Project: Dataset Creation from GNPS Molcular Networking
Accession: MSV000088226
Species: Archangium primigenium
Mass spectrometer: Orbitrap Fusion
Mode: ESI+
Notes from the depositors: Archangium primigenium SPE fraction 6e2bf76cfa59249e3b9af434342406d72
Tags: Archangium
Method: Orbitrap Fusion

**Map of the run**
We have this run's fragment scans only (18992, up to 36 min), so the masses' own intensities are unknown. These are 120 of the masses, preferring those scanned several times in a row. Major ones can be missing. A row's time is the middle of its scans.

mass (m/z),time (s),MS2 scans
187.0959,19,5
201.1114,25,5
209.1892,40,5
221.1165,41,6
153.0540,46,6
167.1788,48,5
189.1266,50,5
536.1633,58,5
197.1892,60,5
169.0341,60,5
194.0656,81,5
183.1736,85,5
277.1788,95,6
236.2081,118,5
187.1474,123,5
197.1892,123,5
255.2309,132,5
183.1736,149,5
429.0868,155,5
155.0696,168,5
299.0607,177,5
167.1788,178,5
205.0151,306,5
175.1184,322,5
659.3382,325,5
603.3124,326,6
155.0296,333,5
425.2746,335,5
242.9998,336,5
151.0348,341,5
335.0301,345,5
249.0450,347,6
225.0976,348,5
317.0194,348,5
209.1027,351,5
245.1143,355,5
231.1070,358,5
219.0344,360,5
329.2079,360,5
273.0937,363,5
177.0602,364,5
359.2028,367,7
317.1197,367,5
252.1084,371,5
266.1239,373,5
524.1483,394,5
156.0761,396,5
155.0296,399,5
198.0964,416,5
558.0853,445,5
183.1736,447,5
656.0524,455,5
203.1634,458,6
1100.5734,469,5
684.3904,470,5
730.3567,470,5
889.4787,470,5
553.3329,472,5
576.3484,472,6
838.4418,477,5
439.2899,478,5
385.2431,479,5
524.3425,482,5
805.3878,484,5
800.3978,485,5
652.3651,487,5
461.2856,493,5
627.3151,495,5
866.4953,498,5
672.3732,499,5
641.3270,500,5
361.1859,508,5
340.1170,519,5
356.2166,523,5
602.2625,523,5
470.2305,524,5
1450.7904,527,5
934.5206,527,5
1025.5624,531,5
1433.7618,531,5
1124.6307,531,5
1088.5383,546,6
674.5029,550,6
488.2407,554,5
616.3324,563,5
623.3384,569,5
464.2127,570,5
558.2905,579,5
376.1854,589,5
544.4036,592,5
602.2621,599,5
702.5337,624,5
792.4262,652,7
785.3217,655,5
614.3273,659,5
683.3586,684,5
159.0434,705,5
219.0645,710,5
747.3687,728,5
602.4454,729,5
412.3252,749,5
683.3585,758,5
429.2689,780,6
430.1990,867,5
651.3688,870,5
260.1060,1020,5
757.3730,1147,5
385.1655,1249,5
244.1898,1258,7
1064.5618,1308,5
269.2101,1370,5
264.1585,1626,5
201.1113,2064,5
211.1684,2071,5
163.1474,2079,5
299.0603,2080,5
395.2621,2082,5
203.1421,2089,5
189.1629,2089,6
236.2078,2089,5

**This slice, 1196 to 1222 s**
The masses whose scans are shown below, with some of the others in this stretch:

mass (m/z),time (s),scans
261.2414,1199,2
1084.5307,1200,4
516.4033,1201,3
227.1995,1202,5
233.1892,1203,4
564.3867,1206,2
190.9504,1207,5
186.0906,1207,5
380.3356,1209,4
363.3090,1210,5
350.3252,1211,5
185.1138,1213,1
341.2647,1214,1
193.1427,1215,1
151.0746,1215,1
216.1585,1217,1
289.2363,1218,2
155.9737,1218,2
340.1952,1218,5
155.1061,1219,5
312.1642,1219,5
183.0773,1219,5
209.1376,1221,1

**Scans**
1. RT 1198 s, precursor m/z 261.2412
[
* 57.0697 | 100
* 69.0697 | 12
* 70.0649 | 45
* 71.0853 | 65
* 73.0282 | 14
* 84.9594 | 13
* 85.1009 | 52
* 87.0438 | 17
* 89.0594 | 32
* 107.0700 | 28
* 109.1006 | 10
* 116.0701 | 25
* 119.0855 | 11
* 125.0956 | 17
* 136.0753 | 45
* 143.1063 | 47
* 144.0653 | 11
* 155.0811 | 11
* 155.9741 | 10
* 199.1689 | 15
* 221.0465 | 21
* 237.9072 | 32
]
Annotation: Small ions: 107.0700 C4H11O3+, 89.0594 C4H9O2+, 85.1009 C6H13+, 71.0853 C5H11+, 57.0697 C4H9+. Possible markers: 89.0594 (polyethylene glycol unit). No confident formula. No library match.

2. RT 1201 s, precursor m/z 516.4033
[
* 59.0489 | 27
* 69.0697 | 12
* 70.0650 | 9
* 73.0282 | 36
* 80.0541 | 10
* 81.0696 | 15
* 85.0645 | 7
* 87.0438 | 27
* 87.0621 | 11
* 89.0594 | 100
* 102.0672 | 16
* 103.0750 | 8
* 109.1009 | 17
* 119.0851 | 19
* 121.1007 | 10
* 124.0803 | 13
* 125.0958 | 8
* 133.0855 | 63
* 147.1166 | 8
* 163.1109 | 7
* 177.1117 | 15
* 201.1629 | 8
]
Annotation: Tentative composition C32H54NO4+. (p = 0.68).
Assigned peaks:
59.0489 C3H7O+
69.0697 C5H9+
73.0282 C3H5O2+
81.0696 C6H9+
85.0645 C5H9O+
87.0438 C4H7O2+
103.0750 C5H11O2+
109.1009 C8H13+
119.0851 C9H11+
121.1007 C9H13+
125.0958 C8H13O+
147.1166 C11H15+
163.1109 C11H15O+
201.1629 C15H21+

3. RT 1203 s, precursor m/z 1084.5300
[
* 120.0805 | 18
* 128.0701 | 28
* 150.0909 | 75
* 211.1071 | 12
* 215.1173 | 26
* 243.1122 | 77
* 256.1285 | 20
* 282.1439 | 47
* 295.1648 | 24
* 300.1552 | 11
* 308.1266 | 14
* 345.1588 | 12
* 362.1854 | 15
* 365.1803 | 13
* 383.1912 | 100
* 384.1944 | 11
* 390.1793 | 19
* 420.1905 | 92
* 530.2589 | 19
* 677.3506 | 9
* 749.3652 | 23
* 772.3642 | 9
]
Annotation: Small ions: 150.0909 C9H12NO+, 128.0701 C6H10NO2+, 120.0805 C8H10N+. Possible markers: 120.0805 (phenylalanine immonium). No confident formula. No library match.

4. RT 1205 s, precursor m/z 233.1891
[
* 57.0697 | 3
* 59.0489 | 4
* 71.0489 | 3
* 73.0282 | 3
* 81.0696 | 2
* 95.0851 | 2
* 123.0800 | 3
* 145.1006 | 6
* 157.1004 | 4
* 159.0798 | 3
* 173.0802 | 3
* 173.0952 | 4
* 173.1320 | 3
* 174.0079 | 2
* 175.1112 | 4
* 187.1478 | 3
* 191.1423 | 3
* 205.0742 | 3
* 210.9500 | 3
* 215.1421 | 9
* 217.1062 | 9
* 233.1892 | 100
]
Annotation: Tentative composition C16H25O+. The call may need more than this one scan. (p = 0.82).
Assigned peaks:
57.0697 C4H9+ (loss of C12H16O)
59.0489 C3H7O+ (loss of C13H18)
71.0489 C4H7O+ (loss of C12H18)
81.0696 C6H9+ (loss of C10H16O)
95.0851 C7H11+ (loss of C9H14O)
123.0800 C8H11O+ (loss of C8H14)
145.1006 C11H13+ (loss of C5H12O)
173.1320 C13H17+ (loss of C3H8O)
175.1112 C12H15O+ (loss of C4H10)
187.1478 C14H19+ (loss of C2H6O)
191.1423 C13H19O+ (loss of C3H6)
233.1892 C16H25O+ (precursor)

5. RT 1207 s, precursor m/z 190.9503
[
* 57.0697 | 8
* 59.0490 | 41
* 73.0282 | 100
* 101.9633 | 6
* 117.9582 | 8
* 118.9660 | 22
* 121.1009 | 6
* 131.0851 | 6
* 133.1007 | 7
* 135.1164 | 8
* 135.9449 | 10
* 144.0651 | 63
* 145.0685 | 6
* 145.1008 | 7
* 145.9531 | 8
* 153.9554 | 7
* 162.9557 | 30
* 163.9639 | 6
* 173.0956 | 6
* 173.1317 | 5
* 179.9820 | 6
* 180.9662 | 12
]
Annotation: Mass differences fit CO to 162.9557. No confident formula. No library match.

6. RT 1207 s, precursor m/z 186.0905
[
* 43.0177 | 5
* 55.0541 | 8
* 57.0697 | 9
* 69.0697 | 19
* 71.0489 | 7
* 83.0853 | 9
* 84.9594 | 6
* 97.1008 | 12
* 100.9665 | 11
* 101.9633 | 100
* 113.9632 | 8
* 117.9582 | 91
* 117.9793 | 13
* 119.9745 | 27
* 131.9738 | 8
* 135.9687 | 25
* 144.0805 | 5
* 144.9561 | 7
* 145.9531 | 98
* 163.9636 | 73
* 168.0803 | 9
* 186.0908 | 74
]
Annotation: Tentative composition C12H12NO+. Some main peaks are unassigned, so the spectrum may be mixed.

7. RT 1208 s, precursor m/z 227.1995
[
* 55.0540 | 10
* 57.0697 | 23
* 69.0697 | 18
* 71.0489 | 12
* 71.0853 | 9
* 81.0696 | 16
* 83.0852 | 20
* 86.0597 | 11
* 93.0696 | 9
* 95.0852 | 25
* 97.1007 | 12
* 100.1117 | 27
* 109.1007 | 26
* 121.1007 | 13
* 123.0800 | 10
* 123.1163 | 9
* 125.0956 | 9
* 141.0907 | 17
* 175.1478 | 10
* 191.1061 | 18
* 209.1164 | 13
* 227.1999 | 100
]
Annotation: Ion formula C14H27O2+; adduct and structure open. (p = 1.00).
Assigned peaks:
55.0540 C4H7+ (loss of C10H20O2)
57.0697 C4H9+ (loss of C10H18O2)
69.0697 C5H9+ (loss of C9H18O2)
71.0489 C4H7O+ (loss of C10H20O)
71.0853 C5H11+ (loss of C9H16O2)
81.0696 C6H9+ (loss of C8H18O2)
83.0852 C6H11+ (loss of C8H16O2)
93.0696 C7H9+
95.0852 C7H11+ (loss of C7H16O2)
97.1007 C7H13+ (loss of C7H14O2)
109.1007 C8H13+ (loss of C6H14O2)
121.1007 C9H13+
123.0800 C8H11O+
123.1163 C9H15+ (loss of C5H12O2)
125.0956 C8H13O+ (loss of C6H14O)
141.0907 C8H13O2+ (loss of C6H14)
175.1478 C13H19+
227.1999 C14H27O2+ (precursor)

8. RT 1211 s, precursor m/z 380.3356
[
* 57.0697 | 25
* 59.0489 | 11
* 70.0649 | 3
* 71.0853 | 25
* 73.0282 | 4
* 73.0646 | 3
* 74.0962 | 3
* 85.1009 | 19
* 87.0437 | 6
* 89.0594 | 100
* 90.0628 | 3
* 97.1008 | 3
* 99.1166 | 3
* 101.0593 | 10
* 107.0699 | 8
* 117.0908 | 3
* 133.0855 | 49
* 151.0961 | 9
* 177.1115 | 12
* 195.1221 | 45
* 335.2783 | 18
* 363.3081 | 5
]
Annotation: [M+NH4]+ of C20H42O5; probably 3,6,9,12-Tetraoxatetracosan-1-ol, CCCCCCCCCCCCOCCOCCOCCOCCO or a near isomer. (p = 0.78).
Assigned peaks:
57.0697 C4H9+
59.0489 C3H7O+
71.0853 C5H11+
85.1009 C6H13+
87.0437 C4H7O2+
101.0593 C5H9O2+
107.0699 C4H11O3+
151.0961 C6H15O4+
195.1221 C8H19O5+ (loss of C12H27N)
335.2783 C18H39O5+ (loss of C2H7N)
363.3081 C20H43O5+ (loss of NH3)

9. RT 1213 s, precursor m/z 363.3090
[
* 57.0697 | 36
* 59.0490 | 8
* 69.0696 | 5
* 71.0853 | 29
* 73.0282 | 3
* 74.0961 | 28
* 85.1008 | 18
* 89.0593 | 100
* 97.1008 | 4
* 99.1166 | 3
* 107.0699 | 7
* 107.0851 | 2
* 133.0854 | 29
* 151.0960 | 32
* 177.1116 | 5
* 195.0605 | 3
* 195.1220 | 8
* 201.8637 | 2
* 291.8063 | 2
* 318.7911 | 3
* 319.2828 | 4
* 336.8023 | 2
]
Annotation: Tentatively 2-[2-[2-[2-(5-methylundecoxy)ethoxy]ethoxy]ethoxy]ethanol, CCCCCCC(C)CCCCOCCOCCOCCOCCO or a related isomer (C20H42O5, [M+H]+). (p = 0.52).
Assigned peaks:
57.0697 C4H9+
59.0490 C3H7O+
69.0696 C5H9+
71.0853 C5H11+
85.1008 C6H13+
107.0699 C4H11O3+
151.0960 C6H15O4+
195.1220 C8H19O5+ (loss of C12H24)

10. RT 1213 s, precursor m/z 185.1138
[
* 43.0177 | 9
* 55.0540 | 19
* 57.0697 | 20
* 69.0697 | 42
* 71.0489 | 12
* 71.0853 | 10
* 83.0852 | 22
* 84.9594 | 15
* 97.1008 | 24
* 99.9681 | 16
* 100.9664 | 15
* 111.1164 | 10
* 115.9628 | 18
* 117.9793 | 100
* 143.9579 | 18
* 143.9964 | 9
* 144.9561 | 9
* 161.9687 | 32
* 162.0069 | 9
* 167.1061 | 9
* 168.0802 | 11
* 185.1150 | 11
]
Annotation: Small ions: 71.0853 C5H11+, 57.0697 C4H9+. No confident formula. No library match.

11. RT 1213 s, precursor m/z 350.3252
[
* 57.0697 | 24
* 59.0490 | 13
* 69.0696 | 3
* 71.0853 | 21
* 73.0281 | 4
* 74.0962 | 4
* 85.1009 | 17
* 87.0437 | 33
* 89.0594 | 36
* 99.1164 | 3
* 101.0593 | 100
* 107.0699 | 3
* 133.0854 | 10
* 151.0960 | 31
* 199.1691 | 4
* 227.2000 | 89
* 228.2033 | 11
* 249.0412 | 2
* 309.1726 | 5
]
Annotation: Likely formula C19H40O4 ([M+NH4]+, ion C19H44NO4+). (p = 0.88).
Structure candidates for C19H40O4 [M+NH4]+, most likely first:
2-[2-(2-tridecoxyethoxy)ethoxy]ethanol, CCCCCCCCCCCCCOCCOCCOCCO (0.45)
2-[2-[2-(11-methyldodecoxy)ethoxy]ethoxy]ethanol, CC(C)CCCCCCCCCCOCCOCCOCCO (0.05)
not listed (0.50)
Assigned peaks:
57.0697 C4H9+
59.0490 C3H7O+
71.0853 C5H11+
73.0281 C3H5O2+
85.1009 C6H13+
87.0437 C4H7O2+
101.0593 C5H9O2+
151.0960 C6H15O4+ (loss of C13H29N)

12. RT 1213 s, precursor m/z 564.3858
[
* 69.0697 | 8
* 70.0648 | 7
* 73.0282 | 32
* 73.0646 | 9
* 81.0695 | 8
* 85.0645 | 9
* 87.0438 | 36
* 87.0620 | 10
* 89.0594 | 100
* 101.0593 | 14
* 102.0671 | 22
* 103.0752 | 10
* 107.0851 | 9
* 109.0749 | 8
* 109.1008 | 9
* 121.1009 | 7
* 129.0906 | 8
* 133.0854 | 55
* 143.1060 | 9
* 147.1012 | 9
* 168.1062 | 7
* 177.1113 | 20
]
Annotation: Small ions: 147.1012 C7H15O3+, 143.1060 C8H15O2+, 133.0854 C6H13O3+, 129.0906 C7H13O2+, 121.1009 C9H13+, 109.1008 C8H13+, 107.0851 C8H11+, 103.0752 C5H11O2+, 101.0593 C5H9O2+, 89.0594 C4H9O2+, 87.0438 C4H7O2+, 85.0645 C5H9O+, 81.0695 C6H9+, 73.0646 C4H9O+, 73.0282 C3H5O2+, 70.0648 C4H8N+, 69.0697 C5H9+. Possible markers: 133.0854 (polyethylene glycol unit), 89.0594 (polyethylene glycol unit). Candidate ion formulas, none certain: C32H54NO7+, score 0.29. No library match.

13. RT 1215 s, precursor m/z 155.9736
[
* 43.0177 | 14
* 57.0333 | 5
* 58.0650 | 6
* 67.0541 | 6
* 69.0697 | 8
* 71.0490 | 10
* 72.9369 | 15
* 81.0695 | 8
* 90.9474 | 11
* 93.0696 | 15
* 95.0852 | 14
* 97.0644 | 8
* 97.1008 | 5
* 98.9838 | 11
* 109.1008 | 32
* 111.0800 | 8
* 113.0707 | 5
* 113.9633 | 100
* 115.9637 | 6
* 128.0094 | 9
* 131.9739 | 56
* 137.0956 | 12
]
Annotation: Reads as iron adduct ion (FeC4H6NO2+). (p = 0.97)

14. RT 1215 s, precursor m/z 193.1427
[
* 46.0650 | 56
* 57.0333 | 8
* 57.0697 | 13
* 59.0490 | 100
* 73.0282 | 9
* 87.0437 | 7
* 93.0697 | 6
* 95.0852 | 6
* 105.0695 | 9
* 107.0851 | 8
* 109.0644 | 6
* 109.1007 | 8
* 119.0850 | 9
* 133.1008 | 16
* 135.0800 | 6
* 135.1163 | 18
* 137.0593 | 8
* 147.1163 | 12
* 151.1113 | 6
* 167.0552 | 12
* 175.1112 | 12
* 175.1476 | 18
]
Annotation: Likely formula C9H20O4 ([M+H]+, ion C9H21O4+).

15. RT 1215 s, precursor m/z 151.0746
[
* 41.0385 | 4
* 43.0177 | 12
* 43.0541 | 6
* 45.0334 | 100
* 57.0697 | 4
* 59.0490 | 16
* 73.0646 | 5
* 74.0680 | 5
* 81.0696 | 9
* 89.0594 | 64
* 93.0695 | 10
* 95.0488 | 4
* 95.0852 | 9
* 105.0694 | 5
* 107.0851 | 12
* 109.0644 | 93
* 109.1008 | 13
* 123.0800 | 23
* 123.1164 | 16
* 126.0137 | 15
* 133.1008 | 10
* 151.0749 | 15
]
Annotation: Likely formula C9H10O2 ([M+H]+, ion C9H11O2+). (p = 0.83).
Structure candidates for C9H10O2 [M+H]+, most likely first:
p-Tolyl acetate, CC(=O)Oc1ccc(C)cc1 (0.04)
Acetoanisole, COc1ccc(C(C)=O)cc1 (0.04)
o-Tolyl acetate, CC(=O)Oc1ccccc1C (0.04)
not listed (0.88)
Assigned peaks:
41.0385 C3H5+ (loss of C6H6O2)
43.0177 C2H3O+ (loss of C7H8O)
43.0541 C3H7+ (loss of C6H4O2)
45.0334 C2H5O+ (loss of C7H6O)
59.0490 C3H7O+ (loss of C6H4O)
81.0696 C6H9+ (loss of C3H2O2)
93.0695 C7H9+ (loss of C2H2O2)
95.0852 C7H11+ (loss of C2O2)
105.0694 C8H9+ (loss of CH2O2)
107.0851 C8H11+ (loss of CO2)
109.0644 C7H9O+ (loss of C2H2O)
123.0800 C8H11O+ (loss of CO)
151.0749 C9H11O2+ (precursor)

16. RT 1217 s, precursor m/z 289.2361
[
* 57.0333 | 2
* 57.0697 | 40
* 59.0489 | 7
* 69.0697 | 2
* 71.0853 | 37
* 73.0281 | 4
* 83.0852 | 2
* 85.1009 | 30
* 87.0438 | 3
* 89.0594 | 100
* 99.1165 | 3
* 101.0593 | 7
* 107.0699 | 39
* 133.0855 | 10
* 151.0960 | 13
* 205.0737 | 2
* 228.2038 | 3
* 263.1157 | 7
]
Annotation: Likely formula C16H32O4 ([M+H]+, ion C16H33O4+). (p = 0.79).
Structure candidates, most likely first:
CCCCCCCCOCCOCCOCCOCCO as [M+H-H2O]+ (0.17)
CCCCCCCCC=COCCOCCOCCO as [M+H]+ (in silico) (0.12)
not listed (0.71)
Assigned peaks:
57.0697 C4H9+
59.0489 C3H7O+
71.0853 C5H11+
73.0281 C3H5O2+
85.1009 C6H13+
101.0593 C5H9O2+ (loss of C11H24O2)
107.0699 C4H11O3+ (loss of C12H22O)
151.0960 C6H15O4+ (loss of C10H18)

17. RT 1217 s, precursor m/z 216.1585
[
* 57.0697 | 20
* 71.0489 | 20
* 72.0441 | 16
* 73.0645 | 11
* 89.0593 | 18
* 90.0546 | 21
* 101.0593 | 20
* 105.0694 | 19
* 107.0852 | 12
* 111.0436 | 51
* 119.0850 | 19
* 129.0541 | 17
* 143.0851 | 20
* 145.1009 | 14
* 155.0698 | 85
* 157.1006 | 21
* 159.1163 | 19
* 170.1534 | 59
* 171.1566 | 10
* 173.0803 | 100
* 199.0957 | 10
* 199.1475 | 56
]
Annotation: Likely formula C11H21NO3 ([M+H]+, ion C11H22NO3+). (p = 0.95).
Assigned peaks:
57.0697 C4H9+ (loss of C7H13NO3)
71.0489 C4H7O+ (loss of C7H15NO2)
72.0441 C3H6NO+ (loss of C8H16O2)
73.0645 C4H9O+ (loss of C7H13NO2)
90.0546 C3H8NO2+ (loss of C8H14O)
101.0593 C5H9O2+ (loss of C6H13NO)
105.0694 C8H9+
107.0852 C8H11+
111.0436 C6H7O2+
119.0850 C9H11+
129.0541 C6H9O3+ (loss of C5H13N)
145.1009 C11H13+
170.1534 C10H20NO+ (loss of CH2O2)

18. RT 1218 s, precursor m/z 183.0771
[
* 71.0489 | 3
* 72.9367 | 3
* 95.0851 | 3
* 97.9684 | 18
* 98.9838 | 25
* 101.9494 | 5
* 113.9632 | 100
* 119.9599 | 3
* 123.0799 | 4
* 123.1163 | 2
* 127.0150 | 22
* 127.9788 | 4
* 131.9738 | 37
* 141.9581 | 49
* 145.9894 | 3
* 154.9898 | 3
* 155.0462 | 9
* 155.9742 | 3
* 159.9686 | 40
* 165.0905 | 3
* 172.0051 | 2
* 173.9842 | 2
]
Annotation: Tentative composition C6H16O4P+. Some main peaks are unassigned, so the spectrum may be mixed.

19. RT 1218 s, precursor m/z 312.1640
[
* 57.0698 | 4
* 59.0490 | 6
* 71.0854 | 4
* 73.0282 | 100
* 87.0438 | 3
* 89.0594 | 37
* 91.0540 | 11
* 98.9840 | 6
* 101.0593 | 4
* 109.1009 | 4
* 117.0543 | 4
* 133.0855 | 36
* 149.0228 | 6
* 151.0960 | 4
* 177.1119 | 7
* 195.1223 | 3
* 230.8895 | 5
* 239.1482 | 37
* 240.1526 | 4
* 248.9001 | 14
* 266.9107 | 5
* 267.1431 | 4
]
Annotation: Likely formula C12H22O8 ([M+NH4]+, ion C12H26NO8+). (p = 0.78).
Structure candidates for C12H22O8 [M+NH4]+, most likely first:
O=COCCOCCOCCOCCOCCOC=O (in silico) (0.14)
O=C(O)CCOCCOCCOCCOCCC(=O)O (0.07)
not listed (0.79)
Assigned peaks:
57.0698 C4H9+
59.0490 C3H7O+
73.0282 C3H5O2+
89.0594 C4H9O2+
91.0540 C7H7+
101.0593 C5H9O2+
133.0855 C6H13O3+ (loss of C6H13NO5)
149.0228 C8H5O3+
177.1119 C8H17O4+ (loss of C4H9NO4)
239.1482 C10H23O6+ (loss of C2H3NO2)

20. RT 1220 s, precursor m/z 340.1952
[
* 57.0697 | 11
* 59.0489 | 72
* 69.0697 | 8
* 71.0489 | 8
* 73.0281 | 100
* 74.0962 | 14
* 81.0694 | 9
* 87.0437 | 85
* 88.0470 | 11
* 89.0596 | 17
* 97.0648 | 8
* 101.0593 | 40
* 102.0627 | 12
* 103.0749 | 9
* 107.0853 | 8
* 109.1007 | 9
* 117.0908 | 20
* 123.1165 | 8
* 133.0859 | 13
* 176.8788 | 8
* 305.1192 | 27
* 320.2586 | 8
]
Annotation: Likely formula C14H26O8 ([M+NH4]+, ion C14H30NO8+). (p = 0.85).
Assigned peaks:
57.0697 C4H9+
59.0489 C3H7O+
69.0697 C5H9+
71.0489 C4H7O+
73.0281 C3H5O2+
81.0694 C6H9+
87.0437 C4H7O2+
89.0596 C4H9O2+
97.0648 C6H9O+
101.0593 C5H9O2+
103.0749 C5H11O2+
107.0853 C8H11+
109.1007 C8H13+
117.0908 C6H13O2+
123.1165 C9H15+
133.0859 C6H13O3+

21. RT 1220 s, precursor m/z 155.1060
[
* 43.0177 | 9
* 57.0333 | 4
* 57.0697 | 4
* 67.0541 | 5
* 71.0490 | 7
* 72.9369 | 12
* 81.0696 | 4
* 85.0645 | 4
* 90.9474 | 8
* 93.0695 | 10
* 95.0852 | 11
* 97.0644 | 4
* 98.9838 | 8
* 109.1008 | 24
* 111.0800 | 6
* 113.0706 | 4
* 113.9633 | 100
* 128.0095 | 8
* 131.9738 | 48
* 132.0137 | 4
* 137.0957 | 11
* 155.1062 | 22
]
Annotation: Likely formula C9H14O2 ([M+H]+, ion C9H15O2+). Some main peaks are unassigned, so the spectrum may be mixed.

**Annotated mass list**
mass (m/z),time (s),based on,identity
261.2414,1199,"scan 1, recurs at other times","unknown (perhaps background, or a peak's tail)"
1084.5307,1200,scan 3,unknown
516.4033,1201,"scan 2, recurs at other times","tentatively C32H54NO4+ (perhaps background, or a peak's tail)"
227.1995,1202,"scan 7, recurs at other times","C14H27O2+ (perhaps background, or a peak's tail)"
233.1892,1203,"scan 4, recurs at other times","tentatively C16H25O+ (perhaps background, or a peak's tail)"
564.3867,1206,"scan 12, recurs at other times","unknown (perhaps background, or a peak's tail)"
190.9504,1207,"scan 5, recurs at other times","unknown (perhaps background, or a peak's tail)"
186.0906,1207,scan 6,tentatively C12H12NO+ (the spectrum may be mixed)
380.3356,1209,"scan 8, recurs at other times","likely 3,6,9,12-Tetraoxatetracosan-1-ol or an isomer, C20H42O5 [M+NH4]+, usually a lab contaminant (perhaps background, or a peak's tail)"
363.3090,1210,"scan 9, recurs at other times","tentatively 2-[2-[2-[2-(5-methylundecoxy)ethoxy]ethoxy]ethoxy]ethanol or an isomer, C20H42O5 [M+H]+, usually a lab contaminant (perhaps background, or a peak's tail)"
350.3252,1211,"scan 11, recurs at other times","probably C19H40O4 [M+NH4]+ (perhaps background, or a peak's tail)"
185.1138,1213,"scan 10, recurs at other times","unknown (perhaps background, or a peak's tail)"
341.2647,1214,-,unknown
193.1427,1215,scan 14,probably C9H20O4 [M+H]+
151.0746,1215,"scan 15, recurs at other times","probably C9H10O2 [M+H]+ (perhaps background, or a peak's tail)"
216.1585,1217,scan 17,probably C11H21NO3 [M+H]+
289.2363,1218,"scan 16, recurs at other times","probably C16H32O4 [M+H]+ (perhaps background, or a peak's tail)"
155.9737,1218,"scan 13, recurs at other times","probably an iron adduct ion (perhaps background, or a peak's tail)"
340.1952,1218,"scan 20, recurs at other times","probably C14H26O8 [M+NH4]+ (perhaps background, or a peak's tail)"
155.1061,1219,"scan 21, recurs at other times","probably C9H14O2 [M+H]+ (the spectrum may be mixed) (perhaps background, or a peak's tail)"
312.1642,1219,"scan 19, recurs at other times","probably C12H22O8 [M+NH4]+ (perhaps background, or a peak's tail)"
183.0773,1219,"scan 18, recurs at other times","tentatively C6H16O4P+ (the spectrum may be mixed) (perhaps background, or a peak's tail)"
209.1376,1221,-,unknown